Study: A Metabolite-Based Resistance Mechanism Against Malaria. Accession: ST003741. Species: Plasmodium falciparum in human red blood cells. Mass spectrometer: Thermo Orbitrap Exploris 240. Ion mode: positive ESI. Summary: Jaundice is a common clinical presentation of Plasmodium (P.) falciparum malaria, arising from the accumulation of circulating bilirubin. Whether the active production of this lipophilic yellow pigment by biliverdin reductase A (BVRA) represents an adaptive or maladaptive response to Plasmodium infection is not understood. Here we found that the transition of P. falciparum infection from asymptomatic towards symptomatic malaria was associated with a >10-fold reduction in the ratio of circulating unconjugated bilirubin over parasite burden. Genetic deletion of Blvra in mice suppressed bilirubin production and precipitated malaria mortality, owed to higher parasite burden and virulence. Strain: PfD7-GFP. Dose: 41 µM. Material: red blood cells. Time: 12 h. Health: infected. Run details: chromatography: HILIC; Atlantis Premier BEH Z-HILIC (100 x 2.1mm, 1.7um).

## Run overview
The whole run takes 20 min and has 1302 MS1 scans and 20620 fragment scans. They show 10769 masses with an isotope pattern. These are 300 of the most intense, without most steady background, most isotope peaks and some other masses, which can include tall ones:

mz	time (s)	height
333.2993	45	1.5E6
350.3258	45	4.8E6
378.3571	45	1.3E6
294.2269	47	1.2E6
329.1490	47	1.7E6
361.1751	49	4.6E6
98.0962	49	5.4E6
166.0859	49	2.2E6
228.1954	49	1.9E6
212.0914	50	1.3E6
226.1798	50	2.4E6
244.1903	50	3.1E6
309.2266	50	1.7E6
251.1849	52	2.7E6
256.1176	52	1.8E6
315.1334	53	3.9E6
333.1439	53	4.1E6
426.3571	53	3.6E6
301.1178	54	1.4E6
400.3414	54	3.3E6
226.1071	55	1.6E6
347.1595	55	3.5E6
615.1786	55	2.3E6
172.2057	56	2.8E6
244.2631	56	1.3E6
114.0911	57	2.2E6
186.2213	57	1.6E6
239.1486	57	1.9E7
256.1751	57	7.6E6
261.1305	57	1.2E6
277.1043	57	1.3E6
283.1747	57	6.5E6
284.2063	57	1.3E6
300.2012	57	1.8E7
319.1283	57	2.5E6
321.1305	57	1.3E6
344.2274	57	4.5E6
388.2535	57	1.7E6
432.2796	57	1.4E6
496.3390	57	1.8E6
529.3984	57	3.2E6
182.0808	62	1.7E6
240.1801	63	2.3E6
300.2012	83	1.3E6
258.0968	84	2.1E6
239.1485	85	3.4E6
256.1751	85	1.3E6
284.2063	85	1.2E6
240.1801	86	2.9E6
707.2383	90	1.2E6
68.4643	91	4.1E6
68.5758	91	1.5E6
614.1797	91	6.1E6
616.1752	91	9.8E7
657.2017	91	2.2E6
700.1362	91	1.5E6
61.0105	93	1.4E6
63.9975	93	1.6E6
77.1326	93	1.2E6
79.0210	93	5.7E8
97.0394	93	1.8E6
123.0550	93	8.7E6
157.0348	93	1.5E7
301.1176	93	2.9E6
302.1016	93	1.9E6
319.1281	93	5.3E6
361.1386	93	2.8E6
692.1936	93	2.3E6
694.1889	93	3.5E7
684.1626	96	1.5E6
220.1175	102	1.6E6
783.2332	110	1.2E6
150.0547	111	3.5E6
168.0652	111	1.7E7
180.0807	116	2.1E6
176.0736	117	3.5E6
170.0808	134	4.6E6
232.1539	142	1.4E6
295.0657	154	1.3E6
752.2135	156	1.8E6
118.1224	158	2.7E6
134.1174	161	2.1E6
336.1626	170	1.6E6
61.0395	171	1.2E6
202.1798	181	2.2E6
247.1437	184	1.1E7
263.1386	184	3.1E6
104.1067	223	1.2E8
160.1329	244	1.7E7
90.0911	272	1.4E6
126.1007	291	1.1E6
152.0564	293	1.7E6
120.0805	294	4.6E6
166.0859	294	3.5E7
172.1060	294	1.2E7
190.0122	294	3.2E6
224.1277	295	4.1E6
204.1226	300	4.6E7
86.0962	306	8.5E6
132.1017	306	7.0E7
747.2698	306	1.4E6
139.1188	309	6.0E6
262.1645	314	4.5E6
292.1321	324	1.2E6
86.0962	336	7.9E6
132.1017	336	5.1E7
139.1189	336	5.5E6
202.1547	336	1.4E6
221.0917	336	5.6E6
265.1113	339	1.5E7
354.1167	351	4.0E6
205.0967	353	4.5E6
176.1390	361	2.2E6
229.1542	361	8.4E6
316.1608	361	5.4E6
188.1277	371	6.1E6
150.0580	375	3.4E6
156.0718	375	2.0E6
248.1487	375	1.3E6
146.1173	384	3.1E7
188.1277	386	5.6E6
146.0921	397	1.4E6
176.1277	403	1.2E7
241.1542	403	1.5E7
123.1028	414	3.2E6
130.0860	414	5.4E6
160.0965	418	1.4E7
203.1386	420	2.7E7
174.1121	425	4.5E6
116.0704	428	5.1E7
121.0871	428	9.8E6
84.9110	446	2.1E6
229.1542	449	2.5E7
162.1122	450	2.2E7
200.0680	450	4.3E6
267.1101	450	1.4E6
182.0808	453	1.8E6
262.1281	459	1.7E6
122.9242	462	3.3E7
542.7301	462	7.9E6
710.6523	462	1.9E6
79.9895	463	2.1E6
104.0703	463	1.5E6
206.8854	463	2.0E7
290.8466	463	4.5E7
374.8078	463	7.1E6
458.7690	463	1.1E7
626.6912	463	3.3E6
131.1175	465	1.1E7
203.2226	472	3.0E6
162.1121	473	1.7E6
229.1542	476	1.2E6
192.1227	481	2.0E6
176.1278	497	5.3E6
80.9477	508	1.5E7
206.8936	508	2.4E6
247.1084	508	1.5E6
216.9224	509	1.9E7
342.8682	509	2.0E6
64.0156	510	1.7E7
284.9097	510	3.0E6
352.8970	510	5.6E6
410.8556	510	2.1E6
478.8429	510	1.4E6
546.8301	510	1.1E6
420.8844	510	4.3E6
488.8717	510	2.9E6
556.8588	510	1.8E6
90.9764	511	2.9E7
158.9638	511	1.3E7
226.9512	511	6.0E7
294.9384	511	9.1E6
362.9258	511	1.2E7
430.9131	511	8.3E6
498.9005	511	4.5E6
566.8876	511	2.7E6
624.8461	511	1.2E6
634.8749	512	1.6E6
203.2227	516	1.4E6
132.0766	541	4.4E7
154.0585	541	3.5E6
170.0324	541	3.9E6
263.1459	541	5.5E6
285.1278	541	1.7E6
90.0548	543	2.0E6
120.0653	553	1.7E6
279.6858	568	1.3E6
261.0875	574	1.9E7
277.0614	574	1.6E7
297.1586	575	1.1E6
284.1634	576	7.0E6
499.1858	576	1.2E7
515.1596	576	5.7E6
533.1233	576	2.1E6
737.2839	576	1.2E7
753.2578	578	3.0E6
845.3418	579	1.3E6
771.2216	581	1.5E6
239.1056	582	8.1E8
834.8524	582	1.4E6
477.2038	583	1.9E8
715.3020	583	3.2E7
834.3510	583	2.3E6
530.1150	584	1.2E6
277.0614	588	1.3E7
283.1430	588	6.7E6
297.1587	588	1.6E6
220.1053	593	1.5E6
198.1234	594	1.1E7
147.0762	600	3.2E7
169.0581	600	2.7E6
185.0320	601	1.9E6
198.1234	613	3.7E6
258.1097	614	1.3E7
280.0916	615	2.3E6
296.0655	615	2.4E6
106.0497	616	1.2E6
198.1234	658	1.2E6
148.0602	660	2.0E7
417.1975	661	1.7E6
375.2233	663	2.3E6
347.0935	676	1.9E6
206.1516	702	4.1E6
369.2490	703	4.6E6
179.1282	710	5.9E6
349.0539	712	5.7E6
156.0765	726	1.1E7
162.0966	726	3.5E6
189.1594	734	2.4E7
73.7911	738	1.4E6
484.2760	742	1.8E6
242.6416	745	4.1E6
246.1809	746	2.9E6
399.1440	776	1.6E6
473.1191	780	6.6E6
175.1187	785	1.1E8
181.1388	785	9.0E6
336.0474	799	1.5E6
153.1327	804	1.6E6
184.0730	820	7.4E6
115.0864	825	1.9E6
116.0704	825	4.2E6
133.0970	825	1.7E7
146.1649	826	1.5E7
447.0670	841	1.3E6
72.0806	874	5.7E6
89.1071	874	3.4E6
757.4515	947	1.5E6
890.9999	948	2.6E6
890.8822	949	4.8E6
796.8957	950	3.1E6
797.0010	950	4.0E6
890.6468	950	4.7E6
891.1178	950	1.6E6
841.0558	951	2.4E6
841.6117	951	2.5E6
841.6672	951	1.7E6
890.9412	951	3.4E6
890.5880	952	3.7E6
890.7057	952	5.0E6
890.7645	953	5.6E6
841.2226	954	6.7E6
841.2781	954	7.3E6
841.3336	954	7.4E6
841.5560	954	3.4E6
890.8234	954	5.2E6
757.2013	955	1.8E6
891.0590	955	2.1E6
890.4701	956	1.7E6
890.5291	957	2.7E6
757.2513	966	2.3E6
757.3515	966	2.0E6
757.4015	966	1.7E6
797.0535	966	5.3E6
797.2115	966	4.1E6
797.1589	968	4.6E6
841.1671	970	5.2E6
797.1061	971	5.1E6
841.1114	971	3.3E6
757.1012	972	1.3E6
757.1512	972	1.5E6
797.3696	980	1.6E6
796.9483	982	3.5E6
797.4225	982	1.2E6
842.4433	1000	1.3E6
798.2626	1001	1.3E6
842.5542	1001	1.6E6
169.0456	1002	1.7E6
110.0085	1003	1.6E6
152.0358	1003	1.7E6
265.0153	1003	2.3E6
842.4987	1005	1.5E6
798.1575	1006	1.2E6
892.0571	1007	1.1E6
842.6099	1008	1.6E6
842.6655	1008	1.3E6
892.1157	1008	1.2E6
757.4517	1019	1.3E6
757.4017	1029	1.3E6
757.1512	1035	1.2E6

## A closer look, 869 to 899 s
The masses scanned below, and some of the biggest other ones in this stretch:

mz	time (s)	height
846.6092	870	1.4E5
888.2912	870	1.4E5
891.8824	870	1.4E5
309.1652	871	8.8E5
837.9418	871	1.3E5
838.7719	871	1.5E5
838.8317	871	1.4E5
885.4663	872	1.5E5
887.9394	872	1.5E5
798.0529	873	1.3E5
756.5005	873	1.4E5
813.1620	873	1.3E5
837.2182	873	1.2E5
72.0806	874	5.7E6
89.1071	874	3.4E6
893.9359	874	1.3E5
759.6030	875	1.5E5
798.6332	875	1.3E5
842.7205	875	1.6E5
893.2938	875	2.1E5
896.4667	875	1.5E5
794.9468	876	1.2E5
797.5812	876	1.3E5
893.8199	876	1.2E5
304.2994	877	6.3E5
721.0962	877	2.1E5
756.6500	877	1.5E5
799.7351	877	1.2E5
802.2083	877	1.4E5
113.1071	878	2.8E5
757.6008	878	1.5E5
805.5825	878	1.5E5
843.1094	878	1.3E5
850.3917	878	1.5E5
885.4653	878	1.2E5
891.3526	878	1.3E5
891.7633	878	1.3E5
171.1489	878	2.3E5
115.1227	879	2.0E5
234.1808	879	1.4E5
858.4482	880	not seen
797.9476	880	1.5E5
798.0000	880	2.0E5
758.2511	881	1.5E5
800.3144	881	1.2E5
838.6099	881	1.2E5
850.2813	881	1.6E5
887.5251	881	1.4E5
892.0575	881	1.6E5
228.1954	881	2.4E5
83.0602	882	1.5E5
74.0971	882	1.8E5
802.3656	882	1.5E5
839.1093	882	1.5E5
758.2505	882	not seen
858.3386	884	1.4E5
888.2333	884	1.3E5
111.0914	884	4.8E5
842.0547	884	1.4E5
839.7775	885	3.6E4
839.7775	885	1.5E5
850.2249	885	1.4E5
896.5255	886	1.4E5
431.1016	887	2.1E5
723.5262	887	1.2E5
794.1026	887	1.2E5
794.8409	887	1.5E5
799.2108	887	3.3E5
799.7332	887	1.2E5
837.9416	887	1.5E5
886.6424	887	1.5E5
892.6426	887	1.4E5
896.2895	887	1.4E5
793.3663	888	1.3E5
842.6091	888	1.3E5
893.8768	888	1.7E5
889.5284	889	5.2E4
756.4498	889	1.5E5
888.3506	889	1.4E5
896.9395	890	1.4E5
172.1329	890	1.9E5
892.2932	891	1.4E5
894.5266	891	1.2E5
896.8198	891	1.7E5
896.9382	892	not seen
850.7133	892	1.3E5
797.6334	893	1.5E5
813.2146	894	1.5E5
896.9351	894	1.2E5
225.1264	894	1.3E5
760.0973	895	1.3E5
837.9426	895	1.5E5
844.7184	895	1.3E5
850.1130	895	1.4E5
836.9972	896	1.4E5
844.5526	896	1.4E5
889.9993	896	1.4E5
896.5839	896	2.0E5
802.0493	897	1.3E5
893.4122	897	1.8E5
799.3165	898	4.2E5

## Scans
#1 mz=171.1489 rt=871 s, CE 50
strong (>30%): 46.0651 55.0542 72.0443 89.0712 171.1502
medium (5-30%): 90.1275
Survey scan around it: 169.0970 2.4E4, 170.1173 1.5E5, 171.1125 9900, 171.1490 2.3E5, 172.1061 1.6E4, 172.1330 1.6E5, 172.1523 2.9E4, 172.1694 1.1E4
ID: C9H19N2O+; most likely C9H18N2O as [M+H]+. No structure assigned. Class: Organic carbonic acids and derivatives.
Structure candidates for C9H18N2O [M+H]+, most likely first: 3-Cyclohexyl-1,1-dimethylurea, CN(C)C(=O)NC1CCCCC1 (31%); other (69%)
Fragment ions: 171.1502 = C9H19N2O+ precursor; 89.0712 = C3H9N2O+; 72.0443 = C3H6NO+; 55.0542 = C4H7+; 46.0651 = C2H8N+

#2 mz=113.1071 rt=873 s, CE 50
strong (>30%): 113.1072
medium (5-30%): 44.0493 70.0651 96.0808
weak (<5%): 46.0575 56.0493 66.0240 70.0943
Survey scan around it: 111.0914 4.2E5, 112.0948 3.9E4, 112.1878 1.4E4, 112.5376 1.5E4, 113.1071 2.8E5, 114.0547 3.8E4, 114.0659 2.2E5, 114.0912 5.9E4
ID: Ion formula C6H13N2+; adduct and structure open.
Structure candidates for C6H12N2 [M+H]+, most likely first: 2,4,5-trimethyl-2,3-dihydro-1H-imidazole, CC1=C(C)NC(C)N1 (6%); 5,6-dimethyl-1,2,3,6-tetrahydropyrazine, CC1=NCCNC1C (6%); 1,2,3,6,7,8-hexahydro-1,4-diazocine, C1=NCCNCCC1 (6%); 1-[(2R)-pyrrolidin-2-yl]ethanimine, CC(=N)C1CCCN1 (3%); other (79%)
Fragment ions: 113.1072 = C6H13N2+ precursor; 96.0808 = C6H10N+; 70.0651 = C4H8N+; 56.0493 = C3H6N+; 44.0493 = C2H6N+

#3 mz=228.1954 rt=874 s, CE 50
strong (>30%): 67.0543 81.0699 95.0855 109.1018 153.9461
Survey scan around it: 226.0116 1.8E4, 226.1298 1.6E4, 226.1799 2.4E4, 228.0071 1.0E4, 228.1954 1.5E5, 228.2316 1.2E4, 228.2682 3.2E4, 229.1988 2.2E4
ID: Ion formula C13H26NO2+; adduct and structure open.
Fragment ions: 109.1018 = C8H13+; 95.0855 = C7H11+; 81.0699 = C6H9+; 67.0543 = C5H7+

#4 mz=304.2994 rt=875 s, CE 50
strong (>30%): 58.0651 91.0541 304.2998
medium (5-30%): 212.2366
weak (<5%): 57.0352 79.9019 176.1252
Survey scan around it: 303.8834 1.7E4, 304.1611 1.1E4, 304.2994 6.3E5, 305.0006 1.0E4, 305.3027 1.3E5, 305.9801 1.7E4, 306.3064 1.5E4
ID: Ion formula C21H38N+; adduct and structure open. Class: Benzene and substituted derivatives.
Fragment ions: 304.2998 = C21H38N+ precursor; 212.2366 = C14H30N+; 91.0541 = C7H7+; 58.0651 = C3H8N+

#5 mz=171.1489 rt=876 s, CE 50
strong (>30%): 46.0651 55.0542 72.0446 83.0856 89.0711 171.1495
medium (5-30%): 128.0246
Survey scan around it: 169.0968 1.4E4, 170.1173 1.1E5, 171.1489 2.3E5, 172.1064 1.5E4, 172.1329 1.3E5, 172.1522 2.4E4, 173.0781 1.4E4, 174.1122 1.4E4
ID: Best structure, with high confidence: 3-Cyclohexyl-1,1-dimethylurea, CN(C)C(=O)NC1CCCCC1 (C9H18N2O, [M+H]+). Class: Organic carbonic acids and derivatives.
Structure candidates for C9H18N2O [M+H]+, most likely first: 3-Cyclohexyl-1,1-dimethylurea, CN(C)C(=O)NC1CCCCC1 (92%); other (8%)
Fragment ions: 171.1495 = C9H19N2O+ precursor; 89.0711 = C3H9N2O+; 83.0856 = C6H11+ from *C1CCCCC1; 72.0446 = C3H6NO+; 55.0542 = C4H7+; 46.0651 = C2H8N+

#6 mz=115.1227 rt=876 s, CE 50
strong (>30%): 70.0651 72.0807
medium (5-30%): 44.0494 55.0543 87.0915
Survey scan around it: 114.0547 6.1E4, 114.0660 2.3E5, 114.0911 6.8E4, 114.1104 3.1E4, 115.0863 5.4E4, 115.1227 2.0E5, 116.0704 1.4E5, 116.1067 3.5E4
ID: C6H15N2+; most likely C6H14N2 as [M+H]+. No structure assigned.
Structure candidates for C6H14N2 [M+H]+, most likely first: 2,4,5-trimethylimidazolidine, CC1NC(C)C(C)N1 (5%); 2-methyl-1,3-diazepane, CC1NCCCCN1 (4%); N'-ethenylbutane-1,4-diamine, C=CNCCCCN (4%); 2-(aziridin-1-yl)-2-methylpropan-1-amine, CC(C)(CN)N1CC1 (3%); other (84%)
Fragment ions: 87.0915 = C4H11N2+; 72.0807 = C4H10N+; 70.0651 = C4H8N+; 55.0543 = C4H7+; 44.0494 = C2H6N+

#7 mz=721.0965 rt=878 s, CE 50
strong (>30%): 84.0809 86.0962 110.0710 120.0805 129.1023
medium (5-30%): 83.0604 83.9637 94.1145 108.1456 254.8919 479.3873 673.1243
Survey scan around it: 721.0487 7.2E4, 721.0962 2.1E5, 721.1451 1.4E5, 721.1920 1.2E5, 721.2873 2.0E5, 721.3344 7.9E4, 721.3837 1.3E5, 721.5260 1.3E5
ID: Small ions: 129.1023 C6H13N2O+, 120.0805 C8H10N+, 110.0710 C5H8N3+, 86.0962 C5H12N+, 84.0809 C5H10N+, 83.0604 C4H7N2+. Commonly read as 120.0805 (phenylalanine immonium), 110.0710 (histidine immonium), 86.0962 (leucine or isoleucine immonium), though other structures fit. The spectrum may be mixed.

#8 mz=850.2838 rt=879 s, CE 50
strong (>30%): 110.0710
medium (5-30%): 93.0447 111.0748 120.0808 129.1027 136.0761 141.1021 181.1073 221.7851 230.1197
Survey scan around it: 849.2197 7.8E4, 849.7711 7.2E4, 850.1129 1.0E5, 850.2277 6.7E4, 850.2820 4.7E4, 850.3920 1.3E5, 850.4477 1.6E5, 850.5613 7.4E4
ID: Small ions: 141.1021 C7H13N2O+, 120.0808 C8H10N+, 110.0710 C5H8N3+, 93.0447 C5H5N2+. Commonly read as 120.0808 (phenylalanine immonium), 110.0710 (histidine immonium), though other structures fit. The spectrum may be mixed.

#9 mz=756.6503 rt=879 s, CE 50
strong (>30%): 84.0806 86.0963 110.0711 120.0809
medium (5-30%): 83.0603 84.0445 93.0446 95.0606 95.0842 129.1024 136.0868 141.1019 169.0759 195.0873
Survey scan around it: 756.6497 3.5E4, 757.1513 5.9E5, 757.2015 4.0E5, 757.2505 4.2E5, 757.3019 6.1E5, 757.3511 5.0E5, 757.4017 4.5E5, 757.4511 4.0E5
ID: Small ions: 141.1019 C7H13N2O+, 136.0868 C7H10N3+, 129.1024 C6H13N2O+, 120.0809 C8H10N+, 110.0711 C5H8N3+, 95.0606 C5H7N2+, 93.0446 C5H5N2+, 86.0963 C5H12N+, 84.0806 C5H10N+, 84.0445 C4H6NO+, 83.0603 C4H7N2+. Commonly read as 120.0809 (phenylalanine immonium), 110.0711 (histidine immonium), 86.0963 (leucine or isoleucine immonium), though other structures fit. The spectrum may be mixed.

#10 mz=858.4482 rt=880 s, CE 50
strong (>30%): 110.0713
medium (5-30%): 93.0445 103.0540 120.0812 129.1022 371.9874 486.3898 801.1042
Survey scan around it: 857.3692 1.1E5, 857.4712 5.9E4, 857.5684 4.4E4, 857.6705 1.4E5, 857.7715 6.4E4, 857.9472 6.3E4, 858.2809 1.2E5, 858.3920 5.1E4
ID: Small ions: 129.1022 C6H13N2O+, 110.0713 C5H8N3+, 103.0540 C8H7+, 93.0445 C5H5N2+. Commonly read as 110.0713 (histidine immonium), though other structures fit.

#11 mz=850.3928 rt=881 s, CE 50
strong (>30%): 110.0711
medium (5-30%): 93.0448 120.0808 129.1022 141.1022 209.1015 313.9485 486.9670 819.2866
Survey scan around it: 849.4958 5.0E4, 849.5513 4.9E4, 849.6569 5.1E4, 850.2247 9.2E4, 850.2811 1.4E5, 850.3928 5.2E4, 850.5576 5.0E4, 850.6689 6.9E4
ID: Small ions: 141.1022 C7H13N2O+, 129.1022 C6H13N2O+, 120.0808 C8H10N+, 110.0711 C5H8N3+, 93.0448 C5H5N2+. Commonly read as 120.0808 (phenylalanine immonium), 110.0711 (histidine immonium), though other structures fit. The spectrum may be mixed.

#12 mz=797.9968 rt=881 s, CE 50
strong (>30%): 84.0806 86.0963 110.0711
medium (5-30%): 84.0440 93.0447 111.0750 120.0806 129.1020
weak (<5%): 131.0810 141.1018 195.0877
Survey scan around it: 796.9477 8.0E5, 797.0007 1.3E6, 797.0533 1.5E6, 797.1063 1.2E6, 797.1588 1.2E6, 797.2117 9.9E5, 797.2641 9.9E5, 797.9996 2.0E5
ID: Small ions: 129.1020 C6H13N2O+, 120.0806 C8H10N+, 110.0711 C5H8N3+, 93.0447 C5H5N2+, 86.0963 C5H12N+, 84.0806 C5H10N+, 84.0440 C4H6NO+. Commonly read as 120.0806 (phenylalanine immonium), 110.0711 (histidine immonium), 86.0963 (leucine or isoleucine immonium), though other structures fit. The spectrum may be mixed.

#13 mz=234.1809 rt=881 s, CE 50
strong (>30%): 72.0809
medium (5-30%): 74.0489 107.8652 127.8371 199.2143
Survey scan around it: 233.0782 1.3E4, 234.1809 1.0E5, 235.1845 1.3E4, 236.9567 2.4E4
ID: Best ion formula, uncertain: C10H24N3O3+.
Fragment ions: 72.0809 = C4H10N+

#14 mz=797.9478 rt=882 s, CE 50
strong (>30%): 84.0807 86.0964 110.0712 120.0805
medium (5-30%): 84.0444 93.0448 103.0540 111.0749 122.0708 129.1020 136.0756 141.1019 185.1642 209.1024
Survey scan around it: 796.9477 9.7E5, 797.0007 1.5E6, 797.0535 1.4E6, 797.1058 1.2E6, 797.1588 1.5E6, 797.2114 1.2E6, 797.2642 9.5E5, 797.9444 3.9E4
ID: Small ions: 141.1019 C7H13N2O+, 136.0756 C8H10NO+, 129.1020 C6H13N2O+, 122.0708 C6H8N3+, 120.0805 C8H10N+, 110.0712 C5H8N3+, 103.0540 C8H7+, 93.0448 C5H5N2+, 86.0964 C5H12N+, 84.0807 C5H10N+, 84.0444 C4H6NO+. Commonly read as 120.0805 (phenylalanine immonium), 110.0712 (histidine immonium), 86.0964 (leucine or isoleucine immonium), though other structures fit. The spectrum may be mixed.

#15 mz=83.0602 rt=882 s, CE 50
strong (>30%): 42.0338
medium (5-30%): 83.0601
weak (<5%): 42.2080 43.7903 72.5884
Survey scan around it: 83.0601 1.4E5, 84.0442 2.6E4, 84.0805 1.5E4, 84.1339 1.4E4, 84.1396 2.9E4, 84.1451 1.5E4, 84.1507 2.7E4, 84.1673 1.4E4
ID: Ion formula C4H7N2+; adduct and structure open. This scan alone may not settle the call.
Fragment ions: 83.0601 = C4H7N2+ precursor; 42.0338 = C2H4N+

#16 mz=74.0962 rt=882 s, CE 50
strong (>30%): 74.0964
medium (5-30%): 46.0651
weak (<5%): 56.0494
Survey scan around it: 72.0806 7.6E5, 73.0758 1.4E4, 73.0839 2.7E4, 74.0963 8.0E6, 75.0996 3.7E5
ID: Ion formula C4H12N+; adduct and structure open. Class: Organonitrogen compounds. May be an in-source fragment.
Fragment ions: 74.0964 = C4H12N+ precursor; 46.0651 = C2H8N+

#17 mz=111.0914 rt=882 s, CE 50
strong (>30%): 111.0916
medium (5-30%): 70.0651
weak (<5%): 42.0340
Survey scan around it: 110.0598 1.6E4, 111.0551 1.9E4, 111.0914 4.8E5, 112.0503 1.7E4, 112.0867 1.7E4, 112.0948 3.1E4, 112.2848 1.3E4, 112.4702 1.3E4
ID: Ion formula C6H11N2+; adduct and structure open. This scan alone may not settle the call.
Fragment ions: 111.0916 = C6H11N2+ precursor; 70.0651 = C4H8N+; 42.0340 = C2H4N+

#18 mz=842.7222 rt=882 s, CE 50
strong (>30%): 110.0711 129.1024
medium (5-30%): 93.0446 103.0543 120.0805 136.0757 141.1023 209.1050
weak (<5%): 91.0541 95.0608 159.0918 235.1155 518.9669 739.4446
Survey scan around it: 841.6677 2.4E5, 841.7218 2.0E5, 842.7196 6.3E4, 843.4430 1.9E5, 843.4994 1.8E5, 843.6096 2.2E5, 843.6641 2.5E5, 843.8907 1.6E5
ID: Small ions: 141.1023 C7H13N2O+, 136.0757 C8H10NO+, 129.1024 C6H13N2O+, 120.0805 C8H10N+, 110.0711 C5H8N3+, 103.0543 C8H7+, 93.0446 C5H5N2+. Commonly read as 120.0805 (phenylalanine immonium), 110.0711 (histidine immonium), though other structures fit. The spectrum may be mixed.

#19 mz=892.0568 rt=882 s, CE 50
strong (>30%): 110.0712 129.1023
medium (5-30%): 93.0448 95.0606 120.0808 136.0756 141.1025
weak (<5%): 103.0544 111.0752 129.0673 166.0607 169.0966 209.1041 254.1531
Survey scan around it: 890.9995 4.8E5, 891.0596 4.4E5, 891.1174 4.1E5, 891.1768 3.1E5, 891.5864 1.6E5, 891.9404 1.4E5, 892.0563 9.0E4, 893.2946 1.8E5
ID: Small ions: 141.1025 C7H13N2O+, 136.0756 C8H10NO+, 129.1023 C6H13N2O+, 120.0808 C8H10N+, 110.0712 C5H8N3+, 95.0606 C5H7N2+, 93.0448 C5H5N2+. Commonly read as 120.0808 (phenylalanine immonium), 110.0712 (histidine immonium), though other structures fit. The spectrum may be mixed.

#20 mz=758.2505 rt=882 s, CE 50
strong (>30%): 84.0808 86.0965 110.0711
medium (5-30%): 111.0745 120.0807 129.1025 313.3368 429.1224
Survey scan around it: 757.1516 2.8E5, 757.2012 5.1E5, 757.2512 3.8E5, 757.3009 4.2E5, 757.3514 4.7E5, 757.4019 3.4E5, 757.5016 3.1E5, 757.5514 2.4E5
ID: Small ions: 129.1025 C6H13N2O+, 120.0807 C8H10N+, 110.0711 C5H8N3+, 86.0965 C5H12N+, 84.0808 C5H10N+. Commonly read as 120.0807 (phenylalanine immonium), 110.0711 (histidine immonium), 86.0965 (leucine or isoleucine immonium), though other structures fit.

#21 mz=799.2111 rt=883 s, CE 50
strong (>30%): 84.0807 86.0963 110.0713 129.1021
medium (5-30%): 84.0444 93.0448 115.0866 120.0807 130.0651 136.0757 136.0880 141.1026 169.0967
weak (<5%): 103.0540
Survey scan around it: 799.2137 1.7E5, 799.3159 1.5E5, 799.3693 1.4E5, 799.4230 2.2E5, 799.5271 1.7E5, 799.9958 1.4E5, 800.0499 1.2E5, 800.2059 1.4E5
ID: Small ions: 169.0967 C8H13N2O2+, 141.1026 C7H13N2O+, 136.0757 C8H10NO+, 130.0651 C9H8N+, 129.1021 C6H13N2O+, 120.0807 C8H10N+, 115.0866 C5H11N2O+, 110.0713 C5H8N3+, 93.0448 C5H5N2+, 86.0963 C5H12N+, 84.0807 C5H10N+, 84.0444 C4H6NO+. Commonly read as 120.0807 (phenylalanine immonium), 110.0713 (histidine immonium), 86.0963 (leucine or isoleucine immonium), though other structures fit. The spectrum may be mixed.

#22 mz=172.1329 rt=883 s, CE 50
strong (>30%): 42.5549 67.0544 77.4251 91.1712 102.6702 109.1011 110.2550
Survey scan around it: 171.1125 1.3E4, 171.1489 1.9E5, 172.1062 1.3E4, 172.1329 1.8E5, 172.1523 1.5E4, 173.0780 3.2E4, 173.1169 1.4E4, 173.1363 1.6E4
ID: Ion formula C9H18NO2+; adduct and structure open. Much of the strong signal is not assigned to this ion.

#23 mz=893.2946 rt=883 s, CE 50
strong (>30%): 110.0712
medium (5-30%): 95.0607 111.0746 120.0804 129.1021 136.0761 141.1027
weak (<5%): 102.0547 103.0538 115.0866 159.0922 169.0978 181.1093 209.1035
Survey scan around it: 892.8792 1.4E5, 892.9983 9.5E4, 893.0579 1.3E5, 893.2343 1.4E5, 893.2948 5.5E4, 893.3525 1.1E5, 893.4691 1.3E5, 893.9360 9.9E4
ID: Small ions: 129.1021 C6H13N2O+, 120.0804 C8H10N+, 110.0712 C5H8N3+, 95.0607 C5H7N2+. Commonly read as 120.0804 (phenylalanine immonium), 110.0712 (histidine immonium), though other structures fit. The spectrum may be mixed.

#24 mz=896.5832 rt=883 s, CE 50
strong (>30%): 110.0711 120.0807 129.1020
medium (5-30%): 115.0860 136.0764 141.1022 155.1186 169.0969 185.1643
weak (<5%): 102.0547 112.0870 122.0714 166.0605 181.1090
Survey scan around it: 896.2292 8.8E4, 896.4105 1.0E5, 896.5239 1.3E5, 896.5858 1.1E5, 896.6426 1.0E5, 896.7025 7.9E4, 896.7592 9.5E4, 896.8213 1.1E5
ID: Small ions: 169.0969 C8H13N2O2+, 141.1022 C7H13N2O+, 129.1020 C6H13N2O+, 120.0807 C8H10N+, 110.0711 C5H8N3+. Commonly read as 120.0807 (phenylalanine immonium), 110.0711 (histidine immonium), though other structures fit. The spectrum may be mixed.

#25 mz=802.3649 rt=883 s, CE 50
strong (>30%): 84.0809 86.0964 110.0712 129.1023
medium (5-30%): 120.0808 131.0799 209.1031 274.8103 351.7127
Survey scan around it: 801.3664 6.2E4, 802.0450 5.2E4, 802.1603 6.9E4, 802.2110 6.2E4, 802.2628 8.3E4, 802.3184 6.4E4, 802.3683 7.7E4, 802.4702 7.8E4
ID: Small ions: 129.1023 C6H13N2O+, 120.0808 C8H10N+, 110.0712 C5H8N3+, 86.0964 C5H12N+, 84.0809 C5H10N+. Commonly read as 120.0808 (phenylalanine immonium), 110.0712 (histidine immonium), 86.0964 (leucine or isoleucine immonium), though other structures fit. The spectrum may be mixed.

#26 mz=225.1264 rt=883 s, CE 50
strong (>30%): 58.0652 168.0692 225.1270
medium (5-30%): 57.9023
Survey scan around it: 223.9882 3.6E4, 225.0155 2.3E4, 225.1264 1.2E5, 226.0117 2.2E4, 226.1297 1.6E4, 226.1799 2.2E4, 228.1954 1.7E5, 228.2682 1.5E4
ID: Best ion formula, uncertain: C8H21N2O3S+.
Fragment ions: 225.1270 = C8H21N2O3S+ precursor; 168.0692 = C5H14NO3S+; 58.0652 = C3H8N+

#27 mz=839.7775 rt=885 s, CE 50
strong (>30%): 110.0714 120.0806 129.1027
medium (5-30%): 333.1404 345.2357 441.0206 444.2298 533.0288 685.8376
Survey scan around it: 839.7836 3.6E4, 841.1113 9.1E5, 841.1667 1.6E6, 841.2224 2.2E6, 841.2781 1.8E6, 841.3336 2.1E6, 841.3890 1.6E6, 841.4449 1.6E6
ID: Small ions: 120.0806 C8H10N+, 110.0714 C5H8N3+. Commonly read as 120.0806 (phenylalanine immonium), 110.0714 (histidine immonium), though other structures fit. The spectrum may be mixed.

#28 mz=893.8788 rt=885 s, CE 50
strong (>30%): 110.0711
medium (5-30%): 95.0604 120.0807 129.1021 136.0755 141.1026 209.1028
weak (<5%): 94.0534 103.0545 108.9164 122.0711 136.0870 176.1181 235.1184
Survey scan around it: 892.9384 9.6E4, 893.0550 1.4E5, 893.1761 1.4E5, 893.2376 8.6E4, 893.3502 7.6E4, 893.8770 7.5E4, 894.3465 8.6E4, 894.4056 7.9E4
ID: Small ions: 141.1026 C7H13N2O+, 136.0755 C8H10NO+, 129.1021 C6H13N2O+, 120.0807 C8H10N+, 110.0711 C5H8N3+, 95.0604 C5H7N2+. Commonly read as 120.0807 (phenylalanine immonium), 110.0711 (histidine immonium), though other structures fit. The spectrum may be mixed.

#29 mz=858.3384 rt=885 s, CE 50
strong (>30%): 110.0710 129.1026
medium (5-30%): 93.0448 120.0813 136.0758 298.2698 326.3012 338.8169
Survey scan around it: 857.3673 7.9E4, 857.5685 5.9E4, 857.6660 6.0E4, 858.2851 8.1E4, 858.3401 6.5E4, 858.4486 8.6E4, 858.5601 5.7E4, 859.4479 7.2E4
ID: Small ions: 136.0758 C8H10NO+, 110.0710 C5H8N3+, 93.0448 C5H5N2+. Commonly read as 110.0710 (histidine immonium), though other structures fit. The spectrum may be mixed.

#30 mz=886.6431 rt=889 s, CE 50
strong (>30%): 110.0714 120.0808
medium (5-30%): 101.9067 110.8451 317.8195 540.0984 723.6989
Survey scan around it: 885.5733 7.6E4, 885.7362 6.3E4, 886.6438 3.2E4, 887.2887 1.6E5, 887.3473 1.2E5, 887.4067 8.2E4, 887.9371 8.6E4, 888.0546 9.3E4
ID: Small ions: 120.0808 C8H10N+, 110.0714 C5H8N3+. Commonly read as 120.0808 (phenylalanine immonium), 110.0714 (histidine immonium), though other structures fit. The spectrum may be mixed.

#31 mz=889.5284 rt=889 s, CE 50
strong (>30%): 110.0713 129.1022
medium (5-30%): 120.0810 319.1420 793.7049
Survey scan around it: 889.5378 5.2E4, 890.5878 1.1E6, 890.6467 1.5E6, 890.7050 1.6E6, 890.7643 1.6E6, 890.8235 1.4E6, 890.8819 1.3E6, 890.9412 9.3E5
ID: C46H69N10O8+; most likely C46H68N10O8 as [M+H]+. No structure assigned.
Fragment ions: 319.1420 = C16H15N8+; 129.1022 = C6H13N2O+; 120.0810 = C8H10N+; 110.0713 = C5H8N3+

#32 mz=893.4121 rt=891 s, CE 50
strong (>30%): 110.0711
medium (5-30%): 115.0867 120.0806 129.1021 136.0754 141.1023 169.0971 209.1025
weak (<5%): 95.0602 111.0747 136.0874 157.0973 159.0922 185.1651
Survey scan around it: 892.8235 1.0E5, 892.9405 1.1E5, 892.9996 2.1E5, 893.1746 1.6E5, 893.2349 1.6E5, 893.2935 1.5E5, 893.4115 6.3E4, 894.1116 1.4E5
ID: Small ions: 169.0971 C8H13N2O2+, 141.1023 C7H13N2O+, 136.0754 C8H10NO+, 129.1021 C6H13N2O+, 120.0806 C8H10N+, 115.0867 C5H11N2O+, 110.0711 C5H8N3+. Commonly read as 120.0806 (phenylalanine immonium), 110.0711 (histidine immonium), though other structures fit. The spectrum may be mixed.

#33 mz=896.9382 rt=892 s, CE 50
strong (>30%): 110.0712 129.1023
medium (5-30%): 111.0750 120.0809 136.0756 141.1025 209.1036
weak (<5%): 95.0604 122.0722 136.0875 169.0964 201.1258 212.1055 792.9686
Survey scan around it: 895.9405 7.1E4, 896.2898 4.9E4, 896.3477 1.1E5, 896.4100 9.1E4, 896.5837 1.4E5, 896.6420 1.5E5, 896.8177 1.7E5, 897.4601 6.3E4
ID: Small ions: 141.1025 C7H13N2O+, 136.0756 C8H10NO+, 129.1023 C6H13N2O+, 120.0809 C8H10N+, 110.0712 C5H8N3+. Commonly read as 120.0809 (phenylalanine immonium), 110.0712 (histidine immonium), though other structures fit.

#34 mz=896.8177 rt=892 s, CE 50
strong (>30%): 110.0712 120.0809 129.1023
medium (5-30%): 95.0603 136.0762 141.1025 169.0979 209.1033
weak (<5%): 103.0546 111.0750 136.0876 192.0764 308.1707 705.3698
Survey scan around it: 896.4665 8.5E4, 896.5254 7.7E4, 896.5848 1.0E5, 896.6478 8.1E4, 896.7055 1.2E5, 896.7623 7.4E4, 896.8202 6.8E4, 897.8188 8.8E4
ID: Small ions: 141.1025 C7H13N2O+, 129.1023 C6H13N2O+, 120.0809 C8H10N+, 110.0712 C5H8N3+, 95.0603 C5H7N2+. Commonly read as 120.0809 (phenylalanine immonium), 110.0712 (histidine immonium), though other structures fit. The spectrum may be mixed.

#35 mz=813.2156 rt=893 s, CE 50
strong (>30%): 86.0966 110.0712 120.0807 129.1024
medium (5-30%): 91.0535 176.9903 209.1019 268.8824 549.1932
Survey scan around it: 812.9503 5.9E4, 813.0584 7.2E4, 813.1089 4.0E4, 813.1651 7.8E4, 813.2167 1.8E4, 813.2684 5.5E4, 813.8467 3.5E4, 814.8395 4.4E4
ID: Small ions: 129.1024 C6H13N2O+, 120.0807 C8H10N+, 110.0712 C5H8N3+, 86.0966 C5H12N+. Commonly read as 120.0807 (phenylalanine immonium), 110.0712 (histidine immonium), 86.0966 (leucine or isoleucine immonium), though other structures fit. The spectrum may be mixed.

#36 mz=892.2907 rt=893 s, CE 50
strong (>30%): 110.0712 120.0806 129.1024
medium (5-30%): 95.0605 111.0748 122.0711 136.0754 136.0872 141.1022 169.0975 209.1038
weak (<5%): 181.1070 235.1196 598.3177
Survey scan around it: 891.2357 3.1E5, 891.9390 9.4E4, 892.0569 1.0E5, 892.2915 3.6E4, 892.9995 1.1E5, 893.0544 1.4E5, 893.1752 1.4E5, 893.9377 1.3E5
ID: Small ions: 169.0975 C8H13N2O2+, 141.1022 C7H13N2O+, 136.0872 C7H10N3+, 136.0754 C8H10NO+, 129.1024 C6H13N2O+, 122.0711 C6H8N3+, 120.0806 C8H10N+, 110.0712 C5H8N3+, 95.0605 C5H7N2+. Commonly read as 120.0806 (phenylalanine immonium), 110.0712 (histidine immonium), though other structures fit. The spectrum may be mixed.

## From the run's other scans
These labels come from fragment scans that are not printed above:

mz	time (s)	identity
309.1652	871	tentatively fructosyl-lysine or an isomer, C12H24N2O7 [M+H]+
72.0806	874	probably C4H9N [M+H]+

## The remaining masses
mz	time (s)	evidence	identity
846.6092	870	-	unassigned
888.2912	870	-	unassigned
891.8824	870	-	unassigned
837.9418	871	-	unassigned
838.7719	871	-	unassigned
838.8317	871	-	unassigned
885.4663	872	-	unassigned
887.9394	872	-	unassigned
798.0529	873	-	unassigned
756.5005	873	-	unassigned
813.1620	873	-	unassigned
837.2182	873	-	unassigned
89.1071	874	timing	probably [M+NH4]+ of the molecule that gives 72.0806 (C4H9N)
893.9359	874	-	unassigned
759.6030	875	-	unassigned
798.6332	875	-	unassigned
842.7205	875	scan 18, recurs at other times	unassigned (perhaps background, or a peak's tail)
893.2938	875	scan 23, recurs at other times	unassigned (perhaps background, or a peak's tail)
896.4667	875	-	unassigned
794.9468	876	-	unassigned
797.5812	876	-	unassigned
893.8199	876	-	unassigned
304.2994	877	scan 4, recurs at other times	C21H38N+ (perhaps background, or a peak's tail)
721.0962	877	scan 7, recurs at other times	unassigned (perhaps background, or a peak's tail)
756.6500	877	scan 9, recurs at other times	unassigned (perhaps background, or a peak's tail)
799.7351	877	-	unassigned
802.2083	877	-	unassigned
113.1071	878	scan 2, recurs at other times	C6H13N2+ (perhaps background, or a peak's tail)
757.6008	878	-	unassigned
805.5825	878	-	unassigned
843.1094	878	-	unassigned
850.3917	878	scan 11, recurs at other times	unassigned (perhaps background, or a peak's tail)
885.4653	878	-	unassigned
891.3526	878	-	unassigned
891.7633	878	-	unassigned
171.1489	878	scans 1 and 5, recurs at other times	3-Cyclohexyl-1,1-dimethylurea, C9H18N2O [M+H]+ (perhaps background, or a peak's tail)
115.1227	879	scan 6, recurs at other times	probably C6H14N2 [M+H]+ (perhaps background, or a peak's tail)
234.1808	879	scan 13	tentatively C10H24N3O3+
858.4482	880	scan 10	unassigned
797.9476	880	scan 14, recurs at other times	unassigned (perhaps background, or a peak's tail)
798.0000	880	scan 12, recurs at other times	unassigned (perhaps background, or a peak's tail)
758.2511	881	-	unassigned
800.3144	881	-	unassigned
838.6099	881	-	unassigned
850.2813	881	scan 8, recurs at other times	unassigned (perhaps background, or a peak's tail)
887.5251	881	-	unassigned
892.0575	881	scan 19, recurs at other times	unassigned (perhaps background, or a peak's tail)
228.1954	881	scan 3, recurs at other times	C13H26NO2+ (perhaps background, or a peak's tail)
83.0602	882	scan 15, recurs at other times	probably C4H7N2+ (perhaps background, or a peak's tail)
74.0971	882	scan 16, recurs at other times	C4H12N+ (perhaps background, or a peak's tail)
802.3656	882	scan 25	unassigned
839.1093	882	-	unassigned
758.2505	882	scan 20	unassigned
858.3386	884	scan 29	unassigned
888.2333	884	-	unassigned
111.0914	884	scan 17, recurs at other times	probably C6H11N2+ (perhaps background, or a peak's tail)
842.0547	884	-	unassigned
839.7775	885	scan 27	unassigned
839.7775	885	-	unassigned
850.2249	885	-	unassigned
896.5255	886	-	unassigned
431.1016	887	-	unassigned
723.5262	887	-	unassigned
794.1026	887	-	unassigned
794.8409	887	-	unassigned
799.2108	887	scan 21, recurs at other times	unassigned (perhaps background, or a peak's tail)
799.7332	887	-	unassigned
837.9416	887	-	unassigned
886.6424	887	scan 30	unassigned
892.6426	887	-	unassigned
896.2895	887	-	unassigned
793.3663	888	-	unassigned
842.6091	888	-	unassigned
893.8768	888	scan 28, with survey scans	probably an isotope peak of 891.8812
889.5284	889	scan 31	probably C46H68N10O8 [M+H]+
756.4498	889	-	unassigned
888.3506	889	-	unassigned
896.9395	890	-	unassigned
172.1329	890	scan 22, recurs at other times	probably C9H18NO2+ (the spectrum may be mixed) (perhaps background, or a peak's tail)
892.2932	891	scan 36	unassigned
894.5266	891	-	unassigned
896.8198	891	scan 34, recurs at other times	unassigned (perhaps background, or a peak's tail)
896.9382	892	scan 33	unassigned
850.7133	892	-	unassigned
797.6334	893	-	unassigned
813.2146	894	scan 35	unassigned
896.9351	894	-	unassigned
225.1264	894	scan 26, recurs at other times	tentatively C8H21N2O3S+ (perhaps background, or a peak's tail)
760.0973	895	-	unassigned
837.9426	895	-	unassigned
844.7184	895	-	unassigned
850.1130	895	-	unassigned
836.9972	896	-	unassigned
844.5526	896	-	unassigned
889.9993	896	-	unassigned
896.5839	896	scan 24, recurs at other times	unassigned (perhaps background, or a peak's tail)
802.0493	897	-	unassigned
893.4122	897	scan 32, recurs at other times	unassigned (perhaps background, or a peak's tail)
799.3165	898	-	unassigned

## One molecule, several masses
- At 874 s, 2 masses probably come from one molecule, C4H9N: 72.0806 [M+H]+ and 89.1071 [M+NH4]+.